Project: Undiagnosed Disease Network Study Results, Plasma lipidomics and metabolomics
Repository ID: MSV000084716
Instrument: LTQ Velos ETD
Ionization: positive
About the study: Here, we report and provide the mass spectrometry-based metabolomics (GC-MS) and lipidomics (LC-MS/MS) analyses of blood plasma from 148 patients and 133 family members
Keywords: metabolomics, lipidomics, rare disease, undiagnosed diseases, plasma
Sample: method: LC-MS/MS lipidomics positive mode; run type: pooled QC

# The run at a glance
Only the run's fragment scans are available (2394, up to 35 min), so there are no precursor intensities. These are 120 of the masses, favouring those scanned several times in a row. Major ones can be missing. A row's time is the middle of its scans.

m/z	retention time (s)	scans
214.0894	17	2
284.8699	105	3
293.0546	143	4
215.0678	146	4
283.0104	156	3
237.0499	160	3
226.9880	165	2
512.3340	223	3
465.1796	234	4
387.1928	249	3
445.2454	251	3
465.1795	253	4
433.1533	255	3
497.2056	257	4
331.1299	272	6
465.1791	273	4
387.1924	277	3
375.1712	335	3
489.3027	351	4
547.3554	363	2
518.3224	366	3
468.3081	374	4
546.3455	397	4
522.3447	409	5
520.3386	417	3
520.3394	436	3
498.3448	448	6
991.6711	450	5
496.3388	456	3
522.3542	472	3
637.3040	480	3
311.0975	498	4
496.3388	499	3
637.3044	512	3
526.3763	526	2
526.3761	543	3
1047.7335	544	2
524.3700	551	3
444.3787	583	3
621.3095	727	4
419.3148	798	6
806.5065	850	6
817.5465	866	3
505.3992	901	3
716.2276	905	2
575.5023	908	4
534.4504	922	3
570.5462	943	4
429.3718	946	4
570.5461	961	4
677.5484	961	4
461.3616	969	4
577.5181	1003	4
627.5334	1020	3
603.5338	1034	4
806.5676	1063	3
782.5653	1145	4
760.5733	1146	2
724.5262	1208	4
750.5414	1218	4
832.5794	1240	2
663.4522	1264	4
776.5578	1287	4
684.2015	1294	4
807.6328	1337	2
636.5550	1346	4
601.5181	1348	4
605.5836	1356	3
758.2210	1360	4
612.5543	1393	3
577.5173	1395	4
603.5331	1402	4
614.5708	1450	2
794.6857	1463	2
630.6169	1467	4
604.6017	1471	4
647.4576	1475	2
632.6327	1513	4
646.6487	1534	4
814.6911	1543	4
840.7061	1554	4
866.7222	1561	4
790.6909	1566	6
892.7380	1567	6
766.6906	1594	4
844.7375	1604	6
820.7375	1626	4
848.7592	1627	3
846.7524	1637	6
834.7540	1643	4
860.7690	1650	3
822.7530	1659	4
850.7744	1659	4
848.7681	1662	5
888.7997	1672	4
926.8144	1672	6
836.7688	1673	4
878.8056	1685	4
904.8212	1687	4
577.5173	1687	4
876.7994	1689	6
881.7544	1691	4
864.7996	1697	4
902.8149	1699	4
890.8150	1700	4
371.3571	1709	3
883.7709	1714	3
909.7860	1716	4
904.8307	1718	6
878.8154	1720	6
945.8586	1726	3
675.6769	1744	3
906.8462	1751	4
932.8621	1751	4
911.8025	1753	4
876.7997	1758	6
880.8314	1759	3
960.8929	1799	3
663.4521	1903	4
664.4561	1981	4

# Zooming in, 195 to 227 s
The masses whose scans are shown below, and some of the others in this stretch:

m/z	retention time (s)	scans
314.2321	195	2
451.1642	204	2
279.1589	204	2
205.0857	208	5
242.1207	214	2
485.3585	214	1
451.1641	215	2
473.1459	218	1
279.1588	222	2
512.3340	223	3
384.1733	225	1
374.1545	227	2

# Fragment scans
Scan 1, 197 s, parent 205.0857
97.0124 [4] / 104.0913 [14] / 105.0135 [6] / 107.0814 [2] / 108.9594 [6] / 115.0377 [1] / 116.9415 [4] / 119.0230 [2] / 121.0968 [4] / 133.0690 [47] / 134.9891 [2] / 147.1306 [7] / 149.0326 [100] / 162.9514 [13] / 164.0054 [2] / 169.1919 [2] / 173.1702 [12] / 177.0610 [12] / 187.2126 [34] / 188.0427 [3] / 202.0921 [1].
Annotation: Best ion formula, uncertain: C12H13O3+. A better scan would help confirm this. Some main peaks are unassigned, so the spectrum may be mixed.

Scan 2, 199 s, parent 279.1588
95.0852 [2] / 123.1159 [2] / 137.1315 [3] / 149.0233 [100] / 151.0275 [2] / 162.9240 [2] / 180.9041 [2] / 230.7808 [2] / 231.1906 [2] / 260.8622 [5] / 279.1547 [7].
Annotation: Ion C16H23O4+, likely [M+H]+ of C16H22O4; structure open. (p = 0.87). Class: Benzene and substituted derivatives.
Fragment ions: 149.0233 C8H5O3+ (loss of C8H18O)

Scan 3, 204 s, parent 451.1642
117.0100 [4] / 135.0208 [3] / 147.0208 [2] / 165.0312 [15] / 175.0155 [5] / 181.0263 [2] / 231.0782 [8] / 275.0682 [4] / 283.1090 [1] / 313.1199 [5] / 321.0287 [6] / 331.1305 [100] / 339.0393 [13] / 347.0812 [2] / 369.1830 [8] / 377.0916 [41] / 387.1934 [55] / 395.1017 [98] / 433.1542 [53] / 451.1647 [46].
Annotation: Precursor loses H2O to 433.1542, C4H8 to 395.1017. Tentative formulas, best first: C19H33O8P2+ 0.54. If right, neutral C19H32O8P2, [M+H]+. If C19H33O8P2+: fragments: 433.1542 C19H31O7P2+, 395.1017 C15H25O8P2+, 377.0916 C15H23O7P2+, 369.1830 C19H30O5P+, 339.0393 C11H17O8P2+, 321.0287 C11H15O7P2+, 313.1199 C15H22O5P+, 231.0782 C10H16O4P+, 175.0155 C6H8O4P+, 165.0312 C5H10O4P+. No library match.

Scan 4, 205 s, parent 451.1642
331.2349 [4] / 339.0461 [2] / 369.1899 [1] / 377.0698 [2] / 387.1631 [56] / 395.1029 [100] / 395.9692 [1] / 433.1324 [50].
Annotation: Precursor loses C4H8 to 395.1029. Tentative formulas, best first: C28H23N2O4+ 0.48. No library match.

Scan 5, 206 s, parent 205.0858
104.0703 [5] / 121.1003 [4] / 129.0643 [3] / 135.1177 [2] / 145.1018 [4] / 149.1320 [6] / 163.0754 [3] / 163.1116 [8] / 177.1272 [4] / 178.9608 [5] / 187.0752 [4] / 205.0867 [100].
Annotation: Best ion formula, uncertain: C12H13O3+.

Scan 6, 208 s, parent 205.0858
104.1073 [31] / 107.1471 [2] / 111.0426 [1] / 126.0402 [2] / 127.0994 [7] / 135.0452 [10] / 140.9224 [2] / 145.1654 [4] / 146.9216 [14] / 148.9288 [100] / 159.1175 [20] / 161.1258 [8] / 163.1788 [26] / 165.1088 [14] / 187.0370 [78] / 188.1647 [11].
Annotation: Best ion formula, uncertain: C12H13O3+. A better scan would help confirm this. Some main peaks are unassigned, so the spectrum may be mixed.

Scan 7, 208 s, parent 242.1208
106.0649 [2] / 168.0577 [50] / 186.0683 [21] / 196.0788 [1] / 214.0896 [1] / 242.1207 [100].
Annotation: Best ion formula, uncertain: C12H20NO2S+. A better scan would help confirm this.

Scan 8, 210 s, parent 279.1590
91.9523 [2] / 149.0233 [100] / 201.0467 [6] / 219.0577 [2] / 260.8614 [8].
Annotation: Tentatively Dibutyl phthalate, CCCCOC(=O)c1ccccc1C(=O)OCCCC or a related isomer (C16H22O4, [M+H]+). A better scan would help confirm this. (p = 0.61).
Candidates for C16H22O4 [M+H]+, with the chance of each: Dibutyl phthalate, CCCCOC(=O)c1ccccc1C(=O)OCCCC (43%) | Diisobutyl phthalate, CC(C)COC(=O)c1ccccc1C(=O)OCC(C)C (5%) | Octyl hydrogen phthalate, CCCCCCCCOC(=O)c1ccccc1C(=O)O (5%) | Butyl isobutyl phthalate, CCCCOC(=O)c1ccccc1C(=O)OCC(C)C (3%) | none of these (44%)
Fragment ions: 149.0233 C8H5O3+ (loss of C8H18O)

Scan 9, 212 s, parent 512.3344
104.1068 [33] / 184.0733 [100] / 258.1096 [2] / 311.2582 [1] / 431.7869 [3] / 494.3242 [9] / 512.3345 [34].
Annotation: Tentatively the lipid LPC 16:0;O (C24H50NO8P, [M+H]+). (p = 0.99).
Fragment ions: 104.1068 C5H14NO+ | 184.0733 C5H15NO4P+ | 494.3242 C24H49NO7P+ (loss of H2O) | 512.3345 C24H51NO8P+ precursor

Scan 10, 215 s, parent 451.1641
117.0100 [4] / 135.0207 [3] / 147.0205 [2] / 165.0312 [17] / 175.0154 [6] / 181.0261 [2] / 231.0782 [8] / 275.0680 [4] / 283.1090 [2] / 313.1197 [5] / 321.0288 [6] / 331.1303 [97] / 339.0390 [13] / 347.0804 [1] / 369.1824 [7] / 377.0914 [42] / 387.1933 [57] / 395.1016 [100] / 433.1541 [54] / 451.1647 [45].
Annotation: Precursor loses H2O to 433.1541, C4H8 to 395.1016. Tentative formulas, best first: C19H33O8P2+ 0.68; C24H29NaO5P+ 0.09. If right, neutral C19H32O8P2, [M+H]+. If C19H33O8P2+: fragments: 433.1541 C19H31O7P2+, 395.1016 C15H25O8P2+, 377.0914 C15H23O7P2+, 369.1824 C19H30O5P+, 339.0390 C11H17O8P2+, 321.0288 C11H15O7P2+, 313.1197 C15H22O5P+, 231.0782 C10H16O4P+, 175.0154 C6H8O4P+, 165.0312 C5H10O4P+. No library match.

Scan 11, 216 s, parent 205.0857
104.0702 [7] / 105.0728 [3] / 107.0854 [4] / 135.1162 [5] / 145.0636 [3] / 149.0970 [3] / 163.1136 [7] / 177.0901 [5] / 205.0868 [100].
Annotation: Best ion formula, uncertain: C12H13O3+. A better scan would help confirm this.

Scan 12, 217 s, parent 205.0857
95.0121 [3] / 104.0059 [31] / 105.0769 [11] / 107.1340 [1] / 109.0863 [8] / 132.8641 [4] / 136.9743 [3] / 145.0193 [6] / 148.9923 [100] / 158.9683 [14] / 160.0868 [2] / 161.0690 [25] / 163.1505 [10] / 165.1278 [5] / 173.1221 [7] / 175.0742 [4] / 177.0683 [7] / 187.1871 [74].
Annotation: Composition C12H13O3+; not identified further. A better scan would help confirm this. Some main peaks are unassigned, so the spectrum may be mixed.

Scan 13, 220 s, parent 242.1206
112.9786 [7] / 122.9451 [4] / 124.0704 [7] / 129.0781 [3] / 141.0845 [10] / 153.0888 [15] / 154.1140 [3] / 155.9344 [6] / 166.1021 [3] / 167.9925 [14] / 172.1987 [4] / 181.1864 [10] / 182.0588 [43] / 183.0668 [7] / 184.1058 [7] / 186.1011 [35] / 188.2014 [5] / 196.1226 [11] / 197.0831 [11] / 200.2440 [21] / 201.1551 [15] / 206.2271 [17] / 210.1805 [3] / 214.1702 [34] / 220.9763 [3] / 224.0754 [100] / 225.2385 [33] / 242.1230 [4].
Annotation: Best ion formula, uncertain: C12H20NO2S+. A better scan would help confirm this. Some main peaks are unassigned, so the spectrum may be mixed.

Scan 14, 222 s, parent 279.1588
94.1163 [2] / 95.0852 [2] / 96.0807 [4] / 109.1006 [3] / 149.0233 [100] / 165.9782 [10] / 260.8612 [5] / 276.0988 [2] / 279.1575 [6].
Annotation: Tentatively Dibutyl phthalate, CCCCOC(=O)c1ccccc1C(=O)OCCCC or a related isomer (C16H22O4, [M+H]+). (p = 0.51). Class: Benzene and substituted derivatives.
Fragment ions: 149.0233 C8H5O3+ (loss of C8H18O) | 279.1575 C16H23O4+ precursor

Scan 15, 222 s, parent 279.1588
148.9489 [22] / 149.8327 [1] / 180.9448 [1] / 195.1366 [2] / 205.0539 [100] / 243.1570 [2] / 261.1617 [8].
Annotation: Composition C16H23O4+; not identified further. A better scan would help confirm this. Some main peaks are unassigned, so the spectrum may be mixed.

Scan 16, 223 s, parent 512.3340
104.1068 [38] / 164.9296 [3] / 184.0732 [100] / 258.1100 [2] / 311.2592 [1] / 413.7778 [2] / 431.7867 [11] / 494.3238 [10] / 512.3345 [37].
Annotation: Tentatively the lipid LPC 16:0;O (C24H50NO8P, [M+H]+). (p = 0.99).
Fragment ions: 104.1068 C5H14NO+ | 184.0732 C5H15NO4P+ | 494.3238 C24H49NO7P+ (loss of H2O) | 512.3345 C24H51NO8P+ precursor

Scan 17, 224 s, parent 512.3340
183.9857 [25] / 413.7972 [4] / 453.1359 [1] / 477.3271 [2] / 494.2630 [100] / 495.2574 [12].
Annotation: Composition C24H51NO8P+; not identified further. A better scan would help confirm this. Some main peaks are unassigned, so the spectrum may be mixed.

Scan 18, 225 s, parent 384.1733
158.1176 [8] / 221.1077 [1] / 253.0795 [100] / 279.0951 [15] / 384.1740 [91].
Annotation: Quetiapine, OCCOCCN1CCN(C2=Nc3ccccc3Sc3ccccc32)CC1; C21H25N3O2S, [M+H]+. No standard was run. (p = 0.93). Class: Benzothiazepines.
Candidates for C21H25N3O2S [M+H]+, with the chance of each: Quetiapine, OCCOCCN1CCN(C2=Nc3ccccc3Sc3ccccc32)CC1 (93%) | none of these (7%)
Fragment ions: 158.1176 C8H16NO2+ | 253.0795 C15H13N2S+ (loss of C6H13NO2) | 279.0951 C17H15N2S+ (loss of C4H11NO2) | 384.1740 C21H26N3O2S+ precursor

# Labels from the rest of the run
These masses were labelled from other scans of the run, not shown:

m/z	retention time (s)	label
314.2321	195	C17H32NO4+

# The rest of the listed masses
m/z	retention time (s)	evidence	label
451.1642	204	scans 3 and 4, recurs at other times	unknown (perhaps background, or a peak's tail)
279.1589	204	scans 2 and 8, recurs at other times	tentatively Dibutyl phthalate or an isomer, C16H22O4 [M+H]+, usually a lab contaminant (perhaps background, or a peak's tail)
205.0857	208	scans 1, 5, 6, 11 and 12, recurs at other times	tentatively C12H13O3+ (the spectrum may be mixed) (perhaps background, or a peak's tail)
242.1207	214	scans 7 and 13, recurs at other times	tentatively C12H20NO2S+ (perhaps background, or a peak's tail)
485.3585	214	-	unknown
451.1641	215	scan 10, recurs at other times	unknown (perhaps background, or a peak's tail)
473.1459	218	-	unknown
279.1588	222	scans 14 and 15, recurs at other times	tentatively Dibutyl phthalate or an isomer, C16H22O4 [M+H]+, usually a lab contaminant (perhaps background, or a peak's tail)
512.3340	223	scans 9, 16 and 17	tentatively LPC 16:0;O, C24H50NO8P [M+H]+
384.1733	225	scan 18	Quetiapine, C21H25N3O2S [M+H]+
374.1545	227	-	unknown